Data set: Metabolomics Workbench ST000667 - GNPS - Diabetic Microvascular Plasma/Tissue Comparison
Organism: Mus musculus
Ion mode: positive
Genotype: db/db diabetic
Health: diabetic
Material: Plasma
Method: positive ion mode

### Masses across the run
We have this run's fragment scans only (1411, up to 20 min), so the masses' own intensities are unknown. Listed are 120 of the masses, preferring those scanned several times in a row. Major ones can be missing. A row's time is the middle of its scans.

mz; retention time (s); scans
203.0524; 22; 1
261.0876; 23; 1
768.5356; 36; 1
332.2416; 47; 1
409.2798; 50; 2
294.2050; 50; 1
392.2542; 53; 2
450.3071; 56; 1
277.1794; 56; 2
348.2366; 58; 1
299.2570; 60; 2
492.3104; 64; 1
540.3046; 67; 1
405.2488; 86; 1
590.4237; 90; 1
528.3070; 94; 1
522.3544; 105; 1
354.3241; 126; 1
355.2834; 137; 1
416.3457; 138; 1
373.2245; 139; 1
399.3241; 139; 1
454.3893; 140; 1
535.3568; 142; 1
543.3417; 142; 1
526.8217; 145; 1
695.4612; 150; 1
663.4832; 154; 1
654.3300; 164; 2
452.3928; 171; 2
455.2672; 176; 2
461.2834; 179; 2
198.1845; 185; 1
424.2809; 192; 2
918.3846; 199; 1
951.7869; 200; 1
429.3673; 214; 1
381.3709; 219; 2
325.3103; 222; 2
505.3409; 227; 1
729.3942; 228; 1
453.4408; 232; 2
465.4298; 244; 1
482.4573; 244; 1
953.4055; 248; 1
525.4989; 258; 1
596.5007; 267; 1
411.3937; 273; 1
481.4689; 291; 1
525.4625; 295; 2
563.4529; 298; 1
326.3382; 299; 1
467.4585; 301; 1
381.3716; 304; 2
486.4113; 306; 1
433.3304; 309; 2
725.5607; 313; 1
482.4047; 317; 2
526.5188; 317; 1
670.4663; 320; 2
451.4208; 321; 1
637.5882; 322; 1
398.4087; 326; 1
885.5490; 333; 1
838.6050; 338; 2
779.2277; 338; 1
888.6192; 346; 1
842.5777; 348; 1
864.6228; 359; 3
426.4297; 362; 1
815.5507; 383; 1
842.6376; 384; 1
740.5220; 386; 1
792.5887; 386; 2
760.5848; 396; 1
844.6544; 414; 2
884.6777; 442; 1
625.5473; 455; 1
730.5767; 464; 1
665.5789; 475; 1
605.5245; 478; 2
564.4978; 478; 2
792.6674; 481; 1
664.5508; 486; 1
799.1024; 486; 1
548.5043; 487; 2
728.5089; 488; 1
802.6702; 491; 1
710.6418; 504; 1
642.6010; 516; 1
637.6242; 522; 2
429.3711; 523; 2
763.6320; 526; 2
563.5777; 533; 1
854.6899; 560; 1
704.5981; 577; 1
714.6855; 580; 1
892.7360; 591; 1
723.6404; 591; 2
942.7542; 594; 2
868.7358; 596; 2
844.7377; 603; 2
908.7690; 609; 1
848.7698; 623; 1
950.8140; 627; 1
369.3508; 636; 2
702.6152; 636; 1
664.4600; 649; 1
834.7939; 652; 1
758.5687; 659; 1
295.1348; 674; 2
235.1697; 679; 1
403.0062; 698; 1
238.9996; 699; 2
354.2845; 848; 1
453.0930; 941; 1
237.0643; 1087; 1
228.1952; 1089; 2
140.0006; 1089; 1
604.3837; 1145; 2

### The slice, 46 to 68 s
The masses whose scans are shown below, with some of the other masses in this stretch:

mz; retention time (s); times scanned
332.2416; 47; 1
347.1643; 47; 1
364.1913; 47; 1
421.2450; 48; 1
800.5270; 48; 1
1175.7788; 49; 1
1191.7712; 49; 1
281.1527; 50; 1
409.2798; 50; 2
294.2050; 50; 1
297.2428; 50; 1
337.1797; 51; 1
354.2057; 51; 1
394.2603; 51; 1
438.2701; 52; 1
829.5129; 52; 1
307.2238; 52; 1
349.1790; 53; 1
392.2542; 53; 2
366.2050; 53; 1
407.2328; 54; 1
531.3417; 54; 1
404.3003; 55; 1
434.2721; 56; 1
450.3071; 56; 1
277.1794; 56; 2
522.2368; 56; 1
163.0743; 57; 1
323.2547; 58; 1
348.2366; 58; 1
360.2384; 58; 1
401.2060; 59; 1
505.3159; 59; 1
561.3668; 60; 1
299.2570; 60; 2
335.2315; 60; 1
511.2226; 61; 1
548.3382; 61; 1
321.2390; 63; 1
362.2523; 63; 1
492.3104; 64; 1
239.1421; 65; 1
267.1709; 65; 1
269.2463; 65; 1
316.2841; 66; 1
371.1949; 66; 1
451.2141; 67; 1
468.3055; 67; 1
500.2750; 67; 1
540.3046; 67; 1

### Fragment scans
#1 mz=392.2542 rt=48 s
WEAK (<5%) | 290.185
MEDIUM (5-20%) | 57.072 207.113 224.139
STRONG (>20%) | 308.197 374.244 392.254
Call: Best ion formula, uncertain: C21H34N3O4+. (p = 0.75).
Peaks:
  207.113: C11H15N2O2+
  224.139: C11H18N3O2+
  308.197: C16H26N3O3+
  374.244: C21H32N3O3+
  392.254: C21H34N3O4+ precursor

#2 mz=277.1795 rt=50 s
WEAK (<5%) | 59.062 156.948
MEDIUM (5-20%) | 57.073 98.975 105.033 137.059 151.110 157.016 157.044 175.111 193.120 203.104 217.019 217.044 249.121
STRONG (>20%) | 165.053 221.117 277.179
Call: Best ion formula, uncertain: C17H25O3+. This scan alone may not settle the call.

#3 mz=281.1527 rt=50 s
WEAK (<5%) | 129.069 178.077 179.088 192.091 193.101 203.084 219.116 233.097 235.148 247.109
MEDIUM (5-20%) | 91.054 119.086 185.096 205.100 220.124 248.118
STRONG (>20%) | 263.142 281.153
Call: C19H21O2+; most likely C19H20O2 as [M+H]+. No structure assigned. (p = 0.93).
Peaks:
  91.054: C7H7+
  119.086: C9H11+
  185.096: C13H13O+
  205.100: C16H13+
  235.148: C18H19+
  263.142: C19H19O+
  281.153: C19H21O2+ precursor

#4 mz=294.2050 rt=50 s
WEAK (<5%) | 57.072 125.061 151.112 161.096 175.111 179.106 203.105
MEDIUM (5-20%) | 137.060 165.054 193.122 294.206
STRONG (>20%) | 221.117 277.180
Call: The ion is C17H28NO3+. (p = 1.00).
Peaks:
  137.060: C8H9O2+
  165.054: C9H9O3+
  175.111: C12H15O+
  193.122: C12H17O2+
  221.117: C13H17O3+
  277.180: C17H25O3+
  294.206: C17H28NO3+ precursor

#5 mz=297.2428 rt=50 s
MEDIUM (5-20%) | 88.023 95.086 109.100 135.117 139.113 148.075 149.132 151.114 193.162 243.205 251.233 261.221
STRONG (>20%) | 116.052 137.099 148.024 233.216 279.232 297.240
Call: Neutral losses: H2O to 279.232. Tentative formulas, best first: C18H33O3+, score 0.87. If right, neutral C18H32O3, [M+H]+. Under C18H33O3+: assigned product ions: 279.232 C18H31O2+, 261.221 C18H29O+, 139.113 C9H15O+, 135.117 C10H15+, 95.086 C7H11+. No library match.

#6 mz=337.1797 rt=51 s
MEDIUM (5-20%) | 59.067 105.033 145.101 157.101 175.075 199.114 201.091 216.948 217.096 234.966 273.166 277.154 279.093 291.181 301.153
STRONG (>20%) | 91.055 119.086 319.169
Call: C22H25O3+; most likely C22H24O3 as [M+H]+. No structure assigned. (p = 0.76).
Peaks:
  91.055: C7H7+
  105.033: C7H5O+
  119.086: C9H11+
  145.101: C11H13+
  157.101: C12H13+
  175.075: C11H11O2+
  201.091: C13H13O2+
  273.166: C21H21+
  319.169: C22H23O2+

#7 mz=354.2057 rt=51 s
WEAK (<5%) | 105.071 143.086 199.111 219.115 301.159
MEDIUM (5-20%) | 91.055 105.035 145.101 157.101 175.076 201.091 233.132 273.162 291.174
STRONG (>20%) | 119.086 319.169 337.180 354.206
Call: Elutes with scan 6, and together they fit one molecule, C22H24O3, as [M+H]+ there and [M+NH4]+ here. So this ion is probably C22H28NO3+.
Peaks:
  91.055: C7H7+
  105.035: C7H5O+
  105.071: C8H9+
  119.086: C9H11+
  143.086: C11H11+
  145.101: C11H13+
  157.101: C12H13+
  175.076: C11H11O2+
  199.111: C14H15O+
  201.091: C13H13O2+
  233.132: C18H17+
  291.174: C21H23O+
  301.159: C22H21O+
  319.169: C22H23O2+
  337.180: C22H25O3+
  354.206: C22H28NO3+ precursor

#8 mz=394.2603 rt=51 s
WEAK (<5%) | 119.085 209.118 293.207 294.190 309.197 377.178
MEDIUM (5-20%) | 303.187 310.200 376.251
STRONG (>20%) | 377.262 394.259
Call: Neutral losses: H2O to 376.251. Tentative formulas, best first: C19H40NO5S+, score 0.32. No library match.

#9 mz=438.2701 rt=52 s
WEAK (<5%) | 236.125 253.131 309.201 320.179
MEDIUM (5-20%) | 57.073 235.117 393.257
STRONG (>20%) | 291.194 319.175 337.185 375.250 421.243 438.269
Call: C21H36N5O5+; most likely C21H32N4O5 as [M+NH4]+. No structure assigned. (p = 0.83).
Structure candidates for C21H32N4O5 [M+NH4]+, most likely first:
  CC(C)(C)C(=O)Nc1cc(NC(=O)C(C)(C)C)c([N+](=O)[O-])cc1NC(=O)C(C)(C)C (in silico): 0.20
  none of these: 0.80
Peaks:
  236.125: C8H18N3O5+
  291.194: C13H27N2O5+
  319.175: C16H23N4O3+
  421.243: C21H33N4O5+
  438.269: C21H36N5O5+ precursor

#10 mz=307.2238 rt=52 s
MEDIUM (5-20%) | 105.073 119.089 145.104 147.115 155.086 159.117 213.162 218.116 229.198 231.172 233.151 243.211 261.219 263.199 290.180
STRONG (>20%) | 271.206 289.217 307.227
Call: Neutral losses: CH2O2 to 261.219. No confident formula. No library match.

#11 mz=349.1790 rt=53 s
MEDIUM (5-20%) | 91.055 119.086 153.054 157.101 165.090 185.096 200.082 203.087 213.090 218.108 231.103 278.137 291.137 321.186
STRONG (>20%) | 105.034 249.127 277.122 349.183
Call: Neutral losses: CO to 321.186. Low-mass fragments fit 157.101 C12H13+, 119.086 C9H11+, 91.055 C7H7+. Tentative formulas, best first: C18H30NaO3S+, score 0.11. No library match.

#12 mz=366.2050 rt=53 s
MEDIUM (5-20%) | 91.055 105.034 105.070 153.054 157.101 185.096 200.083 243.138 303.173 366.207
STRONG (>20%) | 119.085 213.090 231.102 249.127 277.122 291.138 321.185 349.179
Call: The ion is best explained as C23H28NO3+.
Peaks:
  91.055: C7H7+
  105.034: C7H5O+
  105.070: C8H9+
  119.085: C9H11+
  153.054: C8H9O3+
  157.101: C12H13+
  185.096: C13H13O+
  213.090: C14H13O2+
  231.102: C14H15O3+
  243.138: C16H19O2+
  249.127: C18H17O+
  277.122: C19H17O2+
  291.138: C20H19O2+
  303.173: C22H23O+
  321.185: C22H25O2+
  349.179: C23H25O3+
  366.207: C23H28NO3+ precursor

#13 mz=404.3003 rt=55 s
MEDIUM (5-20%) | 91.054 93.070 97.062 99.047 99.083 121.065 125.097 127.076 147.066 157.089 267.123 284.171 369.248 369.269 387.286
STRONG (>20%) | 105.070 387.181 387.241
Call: Low-mass fragments fit 125.097 C8H13O+, 105.070 C8H9+, 93.070 C7H9+, 91.054 C7H7+. No confident formula. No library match.

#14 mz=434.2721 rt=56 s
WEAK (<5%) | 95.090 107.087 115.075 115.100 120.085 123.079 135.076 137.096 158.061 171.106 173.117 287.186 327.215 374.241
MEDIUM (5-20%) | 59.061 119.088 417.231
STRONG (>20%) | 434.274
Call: Low-mass fragments fit 107.087 C8H11+, 59.061 C2H7N2+. No confident formula. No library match.

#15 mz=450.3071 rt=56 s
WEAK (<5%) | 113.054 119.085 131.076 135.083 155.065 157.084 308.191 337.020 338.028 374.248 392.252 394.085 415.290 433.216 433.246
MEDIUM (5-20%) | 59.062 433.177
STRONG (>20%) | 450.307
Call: Best ion formula, uncertain: C23H40N5O4+. This ion alone may not settle the call.

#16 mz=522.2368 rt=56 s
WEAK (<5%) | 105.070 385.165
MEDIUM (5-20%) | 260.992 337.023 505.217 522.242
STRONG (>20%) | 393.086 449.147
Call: Tentative formulas, best first: C23H40NO10S+, score 0.30. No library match.

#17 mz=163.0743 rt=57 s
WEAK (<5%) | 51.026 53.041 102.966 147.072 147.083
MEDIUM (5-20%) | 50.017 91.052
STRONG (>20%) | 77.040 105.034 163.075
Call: The ion is C10H11O2+. (p = 1.00).
Structure candidates, most likely first:
  Allyl benzoate, C=CCOC(=O)c1ccccc1 as [M+H]+: 0.32
  Benzoylacetone, CC(=O)CC(=O)c1ccccc1 as [M+H]+: 0.07
  cyclopropyl benzoate, O=C(OC1CC1)c1ccccc1 as [M+H]+: 0.04
  3-hydroxypropyl benzoate, O=C(OCCCO)c1ccccc1 as [M+H-H2O]+: 0.03
  2-hydroxypropyl benzoate, CC(O)COC(=O)c1ccccc1 as [M+H-H2O]+: 0.03
  none of these: 0.51
Peaks:
  77.040: C6H5+
  105.034: C7H5O+
  163.075: C10H11O2+ precursor

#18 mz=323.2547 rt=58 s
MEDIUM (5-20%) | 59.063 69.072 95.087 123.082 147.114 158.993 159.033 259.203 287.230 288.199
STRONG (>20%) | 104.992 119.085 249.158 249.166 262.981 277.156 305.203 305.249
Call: No confident formula. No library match.

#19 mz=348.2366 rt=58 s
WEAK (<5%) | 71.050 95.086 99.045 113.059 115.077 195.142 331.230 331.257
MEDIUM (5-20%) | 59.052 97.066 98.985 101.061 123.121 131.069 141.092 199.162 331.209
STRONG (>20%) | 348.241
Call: Best ion formula, uncertain: C17H34NO6+.

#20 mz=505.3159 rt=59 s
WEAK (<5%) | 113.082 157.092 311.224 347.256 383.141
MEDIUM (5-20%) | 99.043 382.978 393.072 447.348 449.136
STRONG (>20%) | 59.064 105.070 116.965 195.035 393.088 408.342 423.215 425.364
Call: Neutral losses: SO3 to 425.364. Low-mass fragments fit 105.070 C8H9+. No confident formula. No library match.

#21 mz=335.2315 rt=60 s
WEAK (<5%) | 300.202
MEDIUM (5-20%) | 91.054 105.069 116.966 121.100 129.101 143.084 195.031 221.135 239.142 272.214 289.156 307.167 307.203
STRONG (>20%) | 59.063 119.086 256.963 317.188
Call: Best ion formula, uncertain: C19H31N2O3+.

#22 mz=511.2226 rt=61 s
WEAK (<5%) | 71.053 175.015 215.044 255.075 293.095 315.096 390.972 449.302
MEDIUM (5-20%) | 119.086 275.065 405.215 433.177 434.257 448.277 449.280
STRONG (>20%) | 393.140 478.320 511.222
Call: Neutral losses: C6H6 to 433.177. Low-mass fragments fit 119.086 C9H11+. No confident formula. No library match.

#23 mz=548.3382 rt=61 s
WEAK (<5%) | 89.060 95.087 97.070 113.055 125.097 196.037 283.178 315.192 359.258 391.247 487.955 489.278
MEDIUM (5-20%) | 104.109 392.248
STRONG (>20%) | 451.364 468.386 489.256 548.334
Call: Neutral losses: SO3 to 468.386. Low-mass fragments fit 89.060 C4H9O2+. No confident formula. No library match.

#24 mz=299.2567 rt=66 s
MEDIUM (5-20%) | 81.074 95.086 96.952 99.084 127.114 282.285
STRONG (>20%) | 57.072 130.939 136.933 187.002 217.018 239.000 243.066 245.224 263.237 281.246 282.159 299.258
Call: Best ion formula, uncertain: C18H35O3+. Some main peaks are unassigned, so the spectrum may be mixed.

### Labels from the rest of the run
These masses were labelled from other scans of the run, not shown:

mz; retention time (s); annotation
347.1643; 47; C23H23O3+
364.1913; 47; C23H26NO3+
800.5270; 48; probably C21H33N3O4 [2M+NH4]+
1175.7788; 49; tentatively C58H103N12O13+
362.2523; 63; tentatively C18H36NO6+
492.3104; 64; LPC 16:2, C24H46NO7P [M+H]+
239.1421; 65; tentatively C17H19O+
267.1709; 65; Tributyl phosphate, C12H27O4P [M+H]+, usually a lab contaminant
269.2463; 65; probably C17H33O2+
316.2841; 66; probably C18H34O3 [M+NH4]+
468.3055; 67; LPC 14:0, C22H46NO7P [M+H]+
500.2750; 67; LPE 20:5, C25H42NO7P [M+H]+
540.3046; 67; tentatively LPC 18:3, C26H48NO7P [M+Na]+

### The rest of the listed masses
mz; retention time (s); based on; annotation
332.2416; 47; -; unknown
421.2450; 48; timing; probably [M+H]+ of the molecule that gives 438.2701 (C21H32N4O5)
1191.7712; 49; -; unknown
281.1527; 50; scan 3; probably C19H20O2 [M+H]+
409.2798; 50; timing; probably [M+NH4]+ of the molecule that gives 800.5270 (C21H33N3O4)
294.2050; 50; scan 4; C17H28NO3+
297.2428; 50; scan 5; unknown
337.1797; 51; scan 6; probably C22H24O3 [M+H]+
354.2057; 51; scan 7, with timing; probably [M+NH4]+ of the molecule that gives 337.1797 (C22H24O3)
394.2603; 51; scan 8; unknown
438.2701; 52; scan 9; probably C21H32N4O5 [M+NH4]+
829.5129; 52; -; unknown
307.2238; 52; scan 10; unknown
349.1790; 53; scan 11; unknown
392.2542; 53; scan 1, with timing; probably [M+H]+ of the molecule that gives 800.5270 (C21H33N3O4)
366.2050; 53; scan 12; C23H28NO3+
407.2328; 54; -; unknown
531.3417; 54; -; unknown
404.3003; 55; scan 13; unknown
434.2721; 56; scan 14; unknown
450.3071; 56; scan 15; tentatively C23H40N5O4+
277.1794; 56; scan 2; tentatively C17H25O3+
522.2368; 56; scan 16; unknown
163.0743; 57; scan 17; C10H11O2+
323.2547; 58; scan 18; unknown
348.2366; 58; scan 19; tentatively C17H34NO6+
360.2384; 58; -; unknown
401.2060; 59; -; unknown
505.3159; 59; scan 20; unknown
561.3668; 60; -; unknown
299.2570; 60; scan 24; tentatively C18H35O3+ (the spectrum may be mixed)
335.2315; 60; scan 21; tentatively C19H31N2O3+
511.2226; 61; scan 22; unknown
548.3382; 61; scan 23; unknown
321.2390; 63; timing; probably [M+Na]+ of the molecule that gives 316.2841 (C18H34O3)
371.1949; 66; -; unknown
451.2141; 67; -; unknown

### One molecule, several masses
- At 48 s, 3 masses probably come from one molecule, C21H33N3O4: 800.5270 [2M+NH4]+, 392.2542 [M+H]+ and 409.2798 [M+NH4]+.
- At 51 s, 2 masses probably come from one molecule, C22H24O3: 337.1797 [M+H]+ and 354.2057 [M+NH4]+.
- At 52 s, 2 masses probably come from one molecule, C21H32N4O5: 438.2701 [M+NH4]+ and 421.2450 [M+H]+.
- At 66 s, 2 masses probably come from one molecule, C18H34O3: 316.2841 [M+NH4]+ and 321.2390 [M+Na]+.